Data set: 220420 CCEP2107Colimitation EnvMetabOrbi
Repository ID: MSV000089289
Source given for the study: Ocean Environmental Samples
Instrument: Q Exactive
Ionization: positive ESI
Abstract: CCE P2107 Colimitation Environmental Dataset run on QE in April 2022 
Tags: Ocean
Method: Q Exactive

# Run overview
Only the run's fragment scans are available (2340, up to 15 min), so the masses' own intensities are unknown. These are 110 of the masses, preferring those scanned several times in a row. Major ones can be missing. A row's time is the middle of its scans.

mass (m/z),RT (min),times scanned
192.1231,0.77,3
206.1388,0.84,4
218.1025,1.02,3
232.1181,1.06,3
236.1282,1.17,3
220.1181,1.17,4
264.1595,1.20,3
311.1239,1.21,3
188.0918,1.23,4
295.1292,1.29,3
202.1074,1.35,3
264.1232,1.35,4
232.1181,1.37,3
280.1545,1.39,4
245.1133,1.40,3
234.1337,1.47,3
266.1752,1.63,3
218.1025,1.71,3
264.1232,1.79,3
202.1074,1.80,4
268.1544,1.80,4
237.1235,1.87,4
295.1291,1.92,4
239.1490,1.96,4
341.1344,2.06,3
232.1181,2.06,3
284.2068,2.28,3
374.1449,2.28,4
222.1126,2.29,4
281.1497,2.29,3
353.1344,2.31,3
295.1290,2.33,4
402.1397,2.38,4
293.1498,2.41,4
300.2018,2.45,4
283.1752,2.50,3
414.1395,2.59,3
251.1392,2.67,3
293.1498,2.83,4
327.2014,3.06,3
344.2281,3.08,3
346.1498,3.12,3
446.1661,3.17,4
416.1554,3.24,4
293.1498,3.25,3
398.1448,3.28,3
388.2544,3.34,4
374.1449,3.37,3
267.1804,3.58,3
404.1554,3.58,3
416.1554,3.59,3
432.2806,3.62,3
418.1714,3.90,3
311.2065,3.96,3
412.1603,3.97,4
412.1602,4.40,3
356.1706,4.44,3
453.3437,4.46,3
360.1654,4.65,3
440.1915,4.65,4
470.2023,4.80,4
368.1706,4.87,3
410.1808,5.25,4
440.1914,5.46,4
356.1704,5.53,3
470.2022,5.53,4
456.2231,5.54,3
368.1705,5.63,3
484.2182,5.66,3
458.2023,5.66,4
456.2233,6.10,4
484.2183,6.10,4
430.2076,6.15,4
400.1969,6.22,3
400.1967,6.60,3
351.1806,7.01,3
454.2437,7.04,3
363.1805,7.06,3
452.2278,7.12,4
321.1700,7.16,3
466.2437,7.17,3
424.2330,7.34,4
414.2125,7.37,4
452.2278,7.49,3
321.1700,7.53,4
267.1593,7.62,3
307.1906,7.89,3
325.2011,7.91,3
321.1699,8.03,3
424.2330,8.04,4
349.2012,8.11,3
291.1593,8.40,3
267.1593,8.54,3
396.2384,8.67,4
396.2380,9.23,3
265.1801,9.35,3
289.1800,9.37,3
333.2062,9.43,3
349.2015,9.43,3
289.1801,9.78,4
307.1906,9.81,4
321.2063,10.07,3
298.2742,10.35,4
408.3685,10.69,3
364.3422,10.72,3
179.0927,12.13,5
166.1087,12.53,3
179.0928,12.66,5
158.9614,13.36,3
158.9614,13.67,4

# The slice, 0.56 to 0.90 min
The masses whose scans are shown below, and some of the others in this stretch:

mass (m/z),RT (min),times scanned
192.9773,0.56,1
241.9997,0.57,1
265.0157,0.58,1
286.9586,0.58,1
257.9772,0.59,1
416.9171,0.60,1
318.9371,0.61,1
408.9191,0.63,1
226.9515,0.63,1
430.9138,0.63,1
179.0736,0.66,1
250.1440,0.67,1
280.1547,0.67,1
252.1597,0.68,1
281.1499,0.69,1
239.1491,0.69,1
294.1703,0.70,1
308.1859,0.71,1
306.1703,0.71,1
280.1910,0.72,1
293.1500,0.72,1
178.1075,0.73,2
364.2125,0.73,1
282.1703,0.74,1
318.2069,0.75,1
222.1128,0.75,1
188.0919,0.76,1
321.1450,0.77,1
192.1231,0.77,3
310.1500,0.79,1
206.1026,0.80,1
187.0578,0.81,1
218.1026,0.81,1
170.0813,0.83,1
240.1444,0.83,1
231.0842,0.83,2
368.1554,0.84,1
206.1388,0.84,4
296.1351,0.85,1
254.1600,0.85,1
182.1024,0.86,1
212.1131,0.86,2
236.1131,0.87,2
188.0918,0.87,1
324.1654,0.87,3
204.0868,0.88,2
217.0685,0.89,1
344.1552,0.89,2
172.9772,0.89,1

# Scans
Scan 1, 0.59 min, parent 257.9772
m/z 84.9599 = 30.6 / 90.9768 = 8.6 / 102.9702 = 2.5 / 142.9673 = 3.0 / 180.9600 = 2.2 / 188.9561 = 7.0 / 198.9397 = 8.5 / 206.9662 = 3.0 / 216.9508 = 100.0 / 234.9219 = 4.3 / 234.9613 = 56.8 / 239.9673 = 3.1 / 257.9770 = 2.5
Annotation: Likely inorganic or metal-containing ion.

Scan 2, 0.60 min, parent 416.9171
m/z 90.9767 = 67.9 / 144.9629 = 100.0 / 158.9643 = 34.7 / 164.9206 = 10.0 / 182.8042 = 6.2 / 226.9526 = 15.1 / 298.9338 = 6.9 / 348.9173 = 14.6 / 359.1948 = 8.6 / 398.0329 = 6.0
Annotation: Likely inorganic or metal-containing ion.

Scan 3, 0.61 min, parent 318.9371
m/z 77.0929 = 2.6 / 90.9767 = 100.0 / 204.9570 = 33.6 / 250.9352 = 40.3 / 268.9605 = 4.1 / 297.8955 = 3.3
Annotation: Likely inorganic or metal-containing ion.

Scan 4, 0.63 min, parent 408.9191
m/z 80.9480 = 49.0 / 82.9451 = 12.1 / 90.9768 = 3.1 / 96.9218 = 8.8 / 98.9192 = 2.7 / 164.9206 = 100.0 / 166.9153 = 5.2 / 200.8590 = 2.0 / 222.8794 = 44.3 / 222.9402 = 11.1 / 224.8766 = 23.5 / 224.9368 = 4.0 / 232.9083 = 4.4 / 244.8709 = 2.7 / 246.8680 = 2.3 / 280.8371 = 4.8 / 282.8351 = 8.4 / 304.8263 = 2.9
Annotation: Likely inorganic or metal-containing ion.

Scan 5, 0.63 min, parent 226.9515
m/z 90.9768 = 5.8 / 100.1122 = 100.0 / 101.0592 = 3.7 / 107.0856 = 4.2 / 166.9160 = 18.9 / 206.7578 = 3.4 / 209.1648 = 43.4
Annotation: Likely salt cluster ion. This scan alone may not settle the call.

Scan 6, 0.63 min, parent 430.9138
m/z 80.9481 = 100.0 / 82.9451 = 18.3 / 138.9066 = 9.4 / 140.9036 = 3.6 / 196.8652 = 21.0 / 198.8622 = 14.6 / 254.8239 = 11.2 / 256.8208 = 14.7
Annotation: Likely salt cluster ion.

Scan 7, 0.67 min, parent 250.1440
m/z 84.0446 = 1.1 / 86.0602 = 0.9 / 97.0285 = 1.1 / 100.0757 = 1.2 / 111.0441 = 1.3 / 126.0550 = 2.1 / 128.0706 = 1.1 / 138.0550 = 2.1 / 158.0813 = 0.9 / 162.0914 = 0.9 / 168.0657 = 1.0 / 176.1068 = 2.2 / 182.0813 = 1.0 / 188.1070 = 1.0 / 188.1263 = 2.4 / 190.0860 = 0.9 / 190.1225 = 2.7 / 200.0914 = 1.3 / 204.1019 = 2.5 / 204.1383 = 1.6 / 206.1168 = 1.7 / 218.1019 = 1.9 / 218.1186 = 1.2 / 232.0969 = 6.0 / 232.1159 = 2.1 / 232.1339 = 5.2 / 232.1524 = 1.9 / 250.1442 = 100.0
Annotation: Ion formula C14H20NO3+; adduct and structure open.
Fragment ions: 84.0446 C4H6NO+ | 86.0602 C4H8NO+ | 97.0285 C5H5O2+ | 100.0757 C5H10NO+ | 111.0441 C6H7O2+ | 126.0550 C6H8NO2+ | 128.0706 C6H10NO2+ | 138.0550 C7H8NO2+ | 158.0813 C7H12NO3+ (loss of C7H8) | 162.0914 C10H12NO+ (loss of C4H8O2) | 168.0657 C8H10NO3+ (loss of C6H10) | 176.1068 C11H14NO+ (loss of C3H6O2) | 182.0813 C9H12NO3+ (loss of C5H8) | 188.1070 C12H14NO+ (loss of C2H6O2) | 190.0860 C11H12NO2+ (loss of C3H8O) | 190.1225 C12H16NO+ (loss of C2H4O2) | 204.1019 C12H14NO2+ (loss of C2H6O) | 204.1383 C13H18NO+ (loss of CH2O2) | 218.1186 C13H16NO2+ (loss of CH4O) | 232.1339 C14H18NO2+ (loss of H2O) | 250.1442 precursor

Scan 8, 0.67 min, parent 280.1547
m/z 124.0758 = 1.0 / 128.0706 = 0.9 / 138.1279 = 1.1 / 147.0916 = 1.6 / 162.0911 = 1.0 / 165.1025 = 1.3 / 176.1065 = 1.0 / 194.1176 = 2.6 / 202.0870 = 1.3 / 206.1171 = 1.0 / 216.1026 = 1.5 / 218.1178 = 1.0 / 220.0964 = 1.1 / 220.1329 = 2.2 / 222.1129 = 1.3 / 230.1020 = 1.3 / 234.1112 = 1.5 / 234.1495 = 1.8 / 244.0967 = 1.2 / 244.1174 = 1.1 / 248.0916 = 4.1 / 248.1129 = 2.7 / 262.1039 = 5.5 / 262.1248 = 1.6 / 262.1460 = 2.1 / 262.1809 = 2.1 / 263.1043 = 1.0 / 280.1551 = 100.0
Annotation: Tentative composition C15H22NO4+.
Fragment ions: 124.0758 C7H10NO+ | 128.0706 C6H10NO2+ | 138.1279 C9H16N+ | 162.0911 C10H12NO+ | 176.1065 C11H14NO+ | 194.1176 C11H16NO2+ (loss of C4H6O2) | 202.0870 C12H12NO2+ | 206.1171 C12H16NO2+ (loss of C3H6O2) | 216.1026 C13H14NO2+ | 218.1178 C13H16NO2+ (loss of C2H6O2) | 220.0964 C12H14NO3+ (loss of C3H8O) | 220.1329 C13H18NO2+ (loss of C2H4O2) | 222.1129 C12H16NO3+ (loss of C3H6O) | 234.1495 C14H20NO2+ (loss of CH2O2) | 280.1551 precursor

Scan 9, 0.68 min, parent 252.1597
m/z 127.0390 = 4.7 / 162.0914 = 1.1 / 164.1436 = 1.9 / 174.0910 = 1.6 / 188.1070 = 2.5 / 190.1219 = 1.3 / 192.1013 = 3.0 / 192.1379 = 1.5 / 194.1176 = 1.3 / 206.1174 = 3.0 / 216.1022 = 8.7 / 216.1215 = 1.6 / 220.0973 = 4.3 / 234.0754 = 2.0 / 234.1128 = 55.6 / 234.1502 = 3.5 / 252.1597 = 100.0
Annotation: Tentative composition C14H22NO3+.

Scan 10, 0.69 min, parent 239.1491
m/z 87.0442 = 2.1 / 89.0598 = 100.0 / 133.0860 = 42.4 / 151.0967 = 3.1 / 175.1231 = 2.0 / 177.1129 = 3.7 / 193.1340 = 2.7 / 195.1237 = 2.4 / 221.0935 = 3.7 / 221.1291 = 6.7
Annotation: [M+H]+ of C10H22O6, probably pentaethylene glycol, OCCOCCOCCOCCOCCO. Class: Organooxygen compounds.
Ranked candidates for C10H22O6 [M+H]+: pentaethylene glycol, OCCOCCOCCOCCOCCO 0.84 | not listed 0.16
Fragment ions: 89.0598 C4H9O2+ (*CCOCCO)

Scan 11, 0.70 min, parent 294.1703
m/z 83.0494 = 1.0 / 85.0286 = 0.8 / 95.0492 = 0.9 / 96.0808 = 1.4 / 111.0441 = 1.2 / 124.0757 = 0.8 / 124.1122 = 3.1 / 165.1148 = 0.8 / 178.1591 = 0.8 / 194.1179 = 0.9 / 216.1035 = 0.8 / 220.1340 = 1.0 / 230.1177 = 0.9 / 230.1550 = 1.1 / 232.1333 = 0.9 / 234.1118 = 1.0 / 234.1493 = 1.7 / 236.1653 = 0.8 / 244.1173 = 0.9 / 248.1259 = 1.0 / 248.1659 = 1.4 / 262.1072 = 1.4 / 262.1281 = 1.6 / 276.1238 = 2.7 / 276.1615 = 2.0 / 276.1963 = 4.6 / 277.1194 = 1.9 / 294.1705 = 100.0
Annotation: Ion formula C16H24NO4+; adduct and structure open. This scan alone may not settle the call.
Fragment ions: 83.0494 C5H7O+ | 85.0286 C4H5O2+ | 95.0492 C6H7O+ | 96.0808 C6H10N+ | 111.0441 C6H7O2+ | 124.0757 C7H10NO+ | 124.1122 C8H14N+ | 165.1148 C10H15NO+• | 178.1591 C12H20N+ | 194.1179 C11H16NO2+ | 220.1340 C13H18NO2+ (loss of C3H6O2) | 230.1177 C14H16NO2+ | 230.1550 C15H20NO+ (loss of CH2O2 + H2O) | 232.1333 C14H18NO2+ (loss of C2H6O2) | 234.1118 C13H16NO3+ (loss of C3H8O) | 234.1493 C14H20NO2+ (loss of C2H4O2) | 236.1653 C14H22NO2+ (loss of C2H2O2) | 294.1705 precursor

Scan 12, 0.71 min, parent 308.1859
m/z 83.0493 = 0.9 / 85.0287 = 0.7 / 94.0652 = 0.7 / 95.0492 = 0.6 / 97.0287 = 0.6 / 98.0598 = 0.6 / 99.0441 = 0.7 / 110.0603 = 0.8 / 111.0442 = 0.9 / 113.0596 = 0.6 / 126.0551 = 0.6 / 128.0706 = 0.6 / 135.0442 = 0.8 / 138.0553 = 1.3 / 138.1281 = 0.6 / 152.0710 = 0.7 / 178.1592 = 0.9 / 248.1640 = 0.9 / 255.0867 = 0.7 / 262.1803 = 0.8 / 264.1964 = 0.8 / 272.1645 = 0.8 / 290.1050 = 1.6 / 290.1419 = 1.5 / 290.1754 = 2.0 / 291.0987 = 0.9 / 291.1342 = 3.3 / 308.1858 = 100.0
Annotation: Tentative composition C17H26NO4+.
Fragment ions: 83.0493 C5H7O+ | 85.0287 C4H5O2+ | 94.0652 C6H8N+ | 95.0492 C6H7O+ | 97.0287 C5H5O2+ | 98.0598 C5H8NO+ | 99.0441 C5H7O2+ | 110.0603 C6H8NO+ | 111.0442 C6H7O2+ | 113.0596 C6H9O2+ | 126.0551 C6H8NO2+ | 128.0706 C6H10NO2+ | 135.0442 C8H7O2+ | 138.0553 C7H8NO2+ | 138.1281 C9H16N+ | 152.0710 C8H10NO2+ | 178.1592 C12H20N+ | 248.1640 C15H22NO2+ (loss of C2H4O2) | 262.1803 C16H24NO2+ (loss of CH2O2) | 264.1964 C16H26NO2+ (loss of CO2) | 272.1645 C17H22NO2+ (loss of 2 H2O) | 290.1754 C17H24NO3+ (loss of H2O) | 308.1858 precursor

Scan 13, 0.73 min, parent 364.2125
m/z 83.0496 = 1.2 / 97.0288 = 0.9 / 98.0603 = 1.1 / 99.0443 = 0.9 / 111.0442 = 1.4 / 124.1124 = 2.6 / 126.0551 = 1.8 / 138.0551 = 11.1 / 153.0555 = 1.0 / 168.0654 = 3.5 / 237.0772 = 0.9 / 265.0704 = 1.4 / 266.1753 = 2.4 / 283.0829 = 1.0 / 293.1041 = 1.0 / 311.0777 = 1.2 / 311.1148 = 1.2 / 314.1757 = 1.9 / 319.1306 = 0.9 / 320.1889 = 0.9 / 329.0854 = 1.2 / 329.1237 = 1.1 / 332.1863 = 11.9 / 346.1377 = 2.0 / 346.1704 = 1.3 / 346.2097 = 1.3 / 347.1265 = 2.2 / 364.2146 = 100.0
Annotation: Neutral losses: CH4O to 332.1863. Fragments with one fitting formula: 168.0654 C8H10NO3+, 138.0551 C7H8NO2+, 126.0551 C6H8NO2+, 124.1124 C8H14N+, 111.0442 C6H7O2+, 99.0443 C5H7O2+, 98.0603 C5H8NO+, 97.0288 C5H5O2+, 83.0496 C5H7O+. Tentative formulas, best first: C20H30NO5+ 0.46. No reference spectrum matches.

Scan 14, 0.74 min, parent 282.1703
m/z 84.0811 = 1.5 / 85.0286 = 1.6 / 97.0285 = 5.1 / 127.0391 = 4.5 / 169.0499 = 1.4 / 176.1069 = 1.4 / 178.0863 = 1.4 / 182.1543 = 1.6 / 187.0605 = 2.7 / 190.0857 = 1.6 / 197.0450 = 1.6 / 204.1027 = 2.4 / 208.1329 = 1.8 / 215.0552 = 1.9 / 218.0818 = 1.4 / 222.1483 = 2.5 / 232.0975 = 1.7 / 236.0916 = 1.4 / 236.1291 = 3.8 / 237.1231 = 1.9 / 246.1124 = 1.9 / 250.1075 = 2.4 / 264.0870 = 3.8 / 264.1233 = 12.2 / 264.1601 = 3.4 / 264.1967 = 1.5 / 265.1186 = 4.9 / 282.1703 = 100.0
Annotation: Ion formula C15H24NO4+; adduct and structure open.

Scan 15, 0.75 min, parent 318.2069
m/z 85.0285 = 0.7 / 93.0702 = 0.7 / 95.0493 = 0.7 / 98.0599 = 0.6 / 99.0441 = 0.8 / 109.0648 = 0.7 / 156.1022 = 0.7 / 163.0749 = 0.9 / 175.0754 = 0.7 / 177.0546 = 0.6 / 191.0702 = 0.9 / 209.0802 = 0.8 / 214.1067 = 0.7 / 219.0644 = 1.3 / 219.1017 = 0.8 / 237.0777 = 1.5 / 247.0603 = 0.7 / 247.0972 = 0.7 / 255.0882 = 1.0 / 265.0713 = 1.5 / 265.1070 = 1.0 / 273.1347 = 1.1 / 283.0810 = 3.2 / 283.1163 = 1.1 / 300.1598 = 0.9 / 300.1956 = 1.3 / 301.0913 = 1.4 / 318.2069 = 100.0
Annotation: Tentative composition C19H28NO3+. This scan alone may not settle the call.

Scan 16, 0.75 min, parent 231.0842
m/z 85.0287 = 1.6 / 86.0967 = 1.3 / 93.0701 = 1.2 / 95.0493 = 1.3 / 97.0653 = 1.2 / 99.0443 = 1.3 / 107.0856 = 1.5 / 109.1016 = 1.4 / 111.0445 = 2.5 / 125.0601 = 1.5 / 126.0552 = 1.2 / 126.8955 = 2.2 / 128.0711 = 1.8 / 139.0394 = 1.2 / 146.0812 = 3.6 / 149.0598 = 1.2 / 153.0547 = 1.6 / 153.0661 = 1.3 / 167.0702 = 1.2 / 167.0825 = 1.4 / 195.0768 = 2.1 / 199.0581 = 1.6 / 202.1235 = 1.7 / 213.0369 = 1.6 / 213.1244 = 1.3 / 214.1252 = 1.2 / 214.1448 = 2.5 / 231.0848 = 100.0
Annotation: Neutral losses: CH4O to 199.0581. Fragments with one fitting formula: 153.0661 C7H9N2O2+, 128.0711 C6H10NO2+, 126.0552 C6H8NO2+, 107.0856 C8H11+, 95.0493 C6H7O+, 93.0701 C7H9+. No formula scored well. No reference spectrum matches.

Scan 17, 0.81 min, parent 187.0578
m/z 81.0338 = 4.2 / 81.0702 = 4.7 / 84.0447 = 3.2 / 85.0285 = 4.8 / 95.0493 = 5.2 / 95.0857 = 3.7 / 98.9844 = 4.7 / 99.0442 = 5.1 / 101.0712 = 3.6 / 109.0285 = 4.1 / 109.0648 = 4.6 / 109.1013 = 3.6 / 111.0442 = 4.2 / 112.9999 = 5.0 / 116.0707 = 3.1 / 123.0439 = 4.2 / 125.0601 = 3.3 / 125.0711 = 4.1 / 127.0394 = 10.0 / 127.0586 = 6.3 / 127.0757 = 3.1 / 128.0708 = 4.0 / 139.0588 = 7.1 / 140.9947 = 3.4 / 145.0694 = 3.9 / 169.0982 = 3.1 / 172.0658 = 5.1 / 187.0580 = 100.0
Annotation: Ion formula C6H12NaO5+; adduct and structure open. This scan alone may not settle the call.

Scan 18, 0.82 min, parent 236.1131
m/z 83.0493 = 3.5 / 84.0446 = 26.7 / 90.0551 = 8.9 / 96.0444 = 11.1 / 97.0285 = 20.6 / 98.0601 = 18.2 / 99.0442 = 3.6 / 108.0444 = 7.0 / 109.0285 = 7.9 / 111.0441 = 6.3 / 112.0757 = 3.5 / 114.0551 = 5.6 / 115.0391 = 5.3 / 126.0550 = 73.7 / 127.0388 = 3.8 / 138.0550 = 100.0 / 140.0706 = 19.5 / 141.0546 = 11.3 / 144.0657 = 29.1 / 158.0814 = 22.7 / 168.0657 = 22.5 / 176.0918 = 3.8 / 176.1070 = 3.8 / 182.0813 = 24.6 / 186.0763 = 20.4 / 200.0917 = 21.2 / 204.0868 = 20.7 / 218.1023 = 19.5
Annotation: Likely Methyl 2-acetamido-2-deoxy-glucopyranoside, COC1OC(CO)C(O)C(O)C1NC(C)=O or a close isomer (C9H17NO6, [M+H]+). Class: Organooxygen compounds.
Fragment ions: 84.0446 C4H6NO+ | 90.0551 C3H8NO2+ | 96.0444 C5H6NO+ | 97.0285 C5H5O2+ | 98.0601 C5H8NO+ | 108.0444 C6H6NO+ | 109.0285 C6H5O2+ | 111.0441 C6H7O2+ | 114.0551 C5H8NO2+ | 115.0391 C5H7O3+ | 126.0550 C6H8NO2+ | 138.0550 C7H8NO2+ | 140.0706 C7H10NO2+ | 141.0546 C7H9O3+ | 144.0657 C6H10NO3+ (loss of C3H8O3) | 158.0814 C7H12NO3+ (loss of C2H6O3) | 168.0657 C8H10NO3+ | 182.0813 C9H12NO3+ (loss of 3 H2O) | 186.0763 C8H12NO4+ | 200.0917 C9H14NO4+ (loss of 2 H2O) | 204.0868 C8H14NO5+ (loss of CH4O) | 218.1023 C9H16NO5+ (loss of H2O)

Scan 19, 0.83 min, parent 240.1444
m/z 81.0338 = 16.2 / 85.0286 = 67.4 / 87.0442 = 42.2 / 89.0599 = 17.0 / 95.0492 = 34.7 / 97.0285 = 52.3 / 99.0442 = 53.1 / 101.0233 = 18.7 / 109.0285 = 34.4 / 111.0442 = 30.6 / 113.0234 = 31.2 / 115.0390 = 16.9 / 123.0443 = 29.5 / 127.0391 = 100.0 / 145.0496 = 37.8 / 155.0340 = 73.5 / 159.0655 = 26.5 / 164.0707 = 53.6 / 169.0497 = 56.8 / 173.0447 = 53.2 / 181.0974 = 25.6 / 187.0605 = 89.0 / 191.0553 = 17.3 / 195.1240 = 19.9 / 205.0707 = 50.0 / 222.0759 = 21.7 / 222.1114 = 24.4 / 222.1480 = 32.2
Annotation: Tentative composition C9H22NO6+. The call may need more than this one scan.
Fragment ions: 81.0338 C5H5O+ | 85.0286 C4H5O2+ | 87.0442 C4H7O2+ | 89.0599 C4H9O2+ | 95.0492 C6H7O+ | 97.0285 C5H5O2+ | 99.0442 C5H7O2+ | 101.0233 C4H5O3+ | 109.0285 C6H5O2+ | 111.0442 C6H7O2+ | 113.0234 C5H5O3+ | 115.0390 C5H7O3+ | 123.0443 C7H7O2+ | 127.0391 C6H7O3+ | 145.0496 C6H9O4+ | 159.0655 C7H11O4+

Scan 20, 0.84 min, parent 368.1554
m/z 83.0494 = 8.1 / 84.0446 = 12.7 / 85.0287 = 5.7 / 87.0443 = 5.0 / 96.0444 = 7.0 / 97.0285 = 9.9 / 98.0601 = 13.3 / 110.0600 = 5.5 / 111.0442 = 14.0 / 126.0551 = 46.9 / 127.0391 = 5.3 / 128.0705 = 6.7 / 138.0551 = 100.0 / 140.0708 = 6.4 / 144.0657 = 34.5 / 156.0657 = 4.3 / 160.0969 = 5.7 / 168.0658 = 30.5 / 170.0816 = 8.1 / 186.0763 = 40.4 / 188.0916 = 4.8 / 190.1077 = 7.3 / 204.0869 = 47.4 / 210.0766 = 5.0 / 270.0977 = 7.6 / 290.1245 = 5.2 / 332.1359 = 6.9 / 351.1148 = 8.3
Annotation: Tentatively CC(=O)NC1C(OC2OC(C)C(O)C(O)C2O)OC(CO)C(O)C1O or a related isomer (C14H25NO10, [M+H]+).
Fragment ions: 83.0494 C5H7O+ | 84.0446 C4H6NO+ | 85.0287 C4H5O2+ | 87.0443 C4H7O2+ | 96.0444 C5H6NO+ | 97.0285 C5H5O2+ | 98.0601 C5H8NO+ | 110.0600 C6H8NO+ | 111.0442 C6H7O2+ | 126.0551 C6H8NO2+ | 127.0391 C6H7O3+ | 128.0705 C6H10NO2+ | 138.0551 C7H8NO2+ | 140.0708 C7H10NO2+ | 144.0657 C6H10NO3+ | 156.0657 C7H10NO3+ | 160.0969 C7H14NO3+ | 168.0658 C8H10NO3+ | 170.0816 C8H12NO3+ | 186.0763 C8H12NO4+ | 188.0916 C8H14NO4+ | 190.1077 C8H16NO4+ | 204.0869 C8H14NO5+ | 270.0977 C12H16NO6+ | 290.1245 C12H20NO7+ (loss of C2H6O3)

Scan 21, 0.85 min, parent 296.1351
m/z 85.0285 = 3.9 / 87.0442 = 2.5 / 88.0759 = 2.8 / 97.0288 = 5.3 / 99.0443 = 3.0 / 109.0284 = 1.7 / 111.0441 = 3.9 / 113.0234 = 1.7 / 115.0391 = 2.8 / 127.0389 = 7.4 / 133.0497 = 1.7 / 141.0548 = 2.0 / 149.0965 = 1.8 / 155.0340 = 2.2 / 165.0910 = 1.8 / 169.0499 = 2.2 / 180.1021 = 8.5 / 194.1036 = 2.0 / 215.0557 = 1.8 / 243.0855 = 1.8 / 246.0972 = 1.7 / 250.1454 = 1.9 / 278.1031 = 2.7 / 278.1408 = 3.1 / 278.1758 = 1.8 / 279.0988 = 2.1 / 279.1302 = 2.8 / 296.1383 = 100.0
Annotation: Fragments with one fitting formula: 133.0497 C5H9O4+, 115.0391 C5H7O3+, 111.0441 C6H7O2+, 109.0284 C6H5O2+, 99.0443 C5H7O2+, 88.0759 C4H10NO+, 87.0442 C4H7O2+, 85.0285 C4H5O2+. No formula scored well. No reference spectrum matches.

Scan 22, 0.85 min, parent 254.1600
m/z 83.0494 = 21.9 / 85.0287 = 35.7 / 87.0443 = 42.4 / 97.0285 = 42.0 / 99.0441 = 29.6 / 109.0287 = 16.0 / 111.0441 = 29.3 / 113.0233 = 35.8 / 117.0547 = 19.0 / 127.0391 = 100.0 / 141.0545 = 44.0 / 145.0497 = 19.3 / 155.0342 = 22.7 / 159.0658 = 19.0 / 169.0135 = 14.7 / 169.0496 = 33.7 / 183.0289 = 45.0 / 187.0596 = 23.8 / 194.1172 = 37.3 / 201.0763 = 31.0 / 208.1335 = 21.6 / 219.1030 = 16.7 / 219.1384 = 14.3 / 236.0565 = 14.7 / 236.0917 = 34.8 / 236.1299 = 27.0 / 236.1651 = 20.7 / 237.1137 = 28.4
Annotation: Tentative composition C10H24NO6+. The call may need more than this one scan.

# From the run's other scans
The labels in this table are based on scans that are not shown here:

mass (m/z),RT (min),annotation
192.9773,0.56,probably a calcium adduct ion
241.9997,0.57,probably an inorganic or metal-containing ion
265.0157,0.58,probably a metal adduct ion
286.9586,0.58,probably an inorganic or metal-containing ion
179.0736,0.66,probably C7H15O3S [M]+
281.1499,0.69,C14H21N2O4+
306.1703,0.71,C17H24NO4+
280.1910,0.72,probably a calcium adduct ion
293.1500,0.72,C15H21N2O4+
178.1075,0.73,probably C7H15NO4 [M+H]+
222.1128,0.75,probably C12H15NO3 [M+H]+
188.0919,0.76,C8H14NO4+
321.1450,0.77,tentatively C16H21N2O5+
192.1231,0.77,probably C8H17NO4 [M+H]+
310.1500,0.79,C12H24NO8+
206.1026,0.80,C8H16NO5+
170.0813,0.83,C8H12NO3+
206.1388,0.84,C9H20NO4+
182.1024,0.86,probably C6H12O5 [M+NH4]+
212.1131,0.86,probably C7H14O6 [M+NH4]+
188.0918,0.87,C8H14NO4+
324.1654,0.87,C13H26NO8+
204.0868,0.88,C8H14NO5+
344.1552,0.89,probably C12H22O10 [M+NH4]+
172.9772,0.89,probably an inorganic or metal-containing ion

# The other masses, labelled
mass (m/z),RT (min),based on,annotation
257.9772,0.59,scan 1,probably an inorganic or metal-containing ion
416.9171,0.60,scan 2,probably an inorganic or metal-containing ion
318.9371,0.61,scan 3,probably an inorganic or metal-containing ion
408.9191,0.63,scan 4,probably an inorganic or metal-containing ion
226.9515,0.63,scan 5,probably a salt cluster ion
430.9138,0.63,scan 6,probably a salt cluster ion
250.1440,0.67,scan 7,C14H20NO3+
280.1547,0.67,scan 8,tentatively C15H22NO4+
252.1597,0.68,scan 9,tentatively C14H22NO3+
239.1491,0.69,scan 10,"likely pentaethylene glycol, C10H22O6 [M+H]+, usually a lab contaminant"
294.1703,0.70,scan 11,probably C16H24NO4+
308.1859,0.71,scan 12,tentatively C17H26NO4+
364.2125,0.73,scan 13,unknown
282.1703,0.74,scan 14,probably C15H24NO4+
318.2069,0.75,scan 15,tentatively C19H28NO3+
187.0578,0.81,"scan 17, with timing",probably [M+Na]+ of the molecule that gives 182.1024 (C6H12O5)
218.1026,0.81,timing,probably [M+H-H2O]+ of the molecule that gives 236.1131 (likely Methyl 2-acetamido-2-deoxy-glucopyranoside or an isomer)
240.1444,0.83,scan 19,tentatively C9H22NO6+
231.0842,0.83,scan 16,unknown
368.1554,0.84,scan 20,"tentatively CC(=O)NC1C(OC2OC(C)C(O)C(O)C2O)OC(CO)C(O)C1O or an isomer, C14H25NO10 [M+H]+"
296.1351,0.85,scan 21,unknown
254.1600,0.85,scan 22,tentatively C10H24NO6+
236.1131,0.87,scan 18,"likely Methyl 2-acetamido-2-deoxy-glucopyranoside or an isomer, C9H17NO6 [M+H]+"
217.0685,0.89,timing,probably [M+Na]+ of the molecule that gives 212.1131 (C7H14O6)

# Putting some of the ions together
- At 0.86 min, 2 masses probably come from one molecule, C6H12O5: 182.1024 [M+NH4]+ and 187.0578 [M+Na]+.
- At 0.86 min, 2 masses probably come from one molecule, C7H14O6: 212.1131 [M+NH4]+ and 217.0685 [M+Na]+.
- At 0.87 min, 2 masses probably come from one molecule, likely Methyl 2-acetamido-2-deoxy-glucopyranoside or an isomer (C9H17NO6): 236.1131 [M+H]+ and 218.1026 [M+H-H2O]+.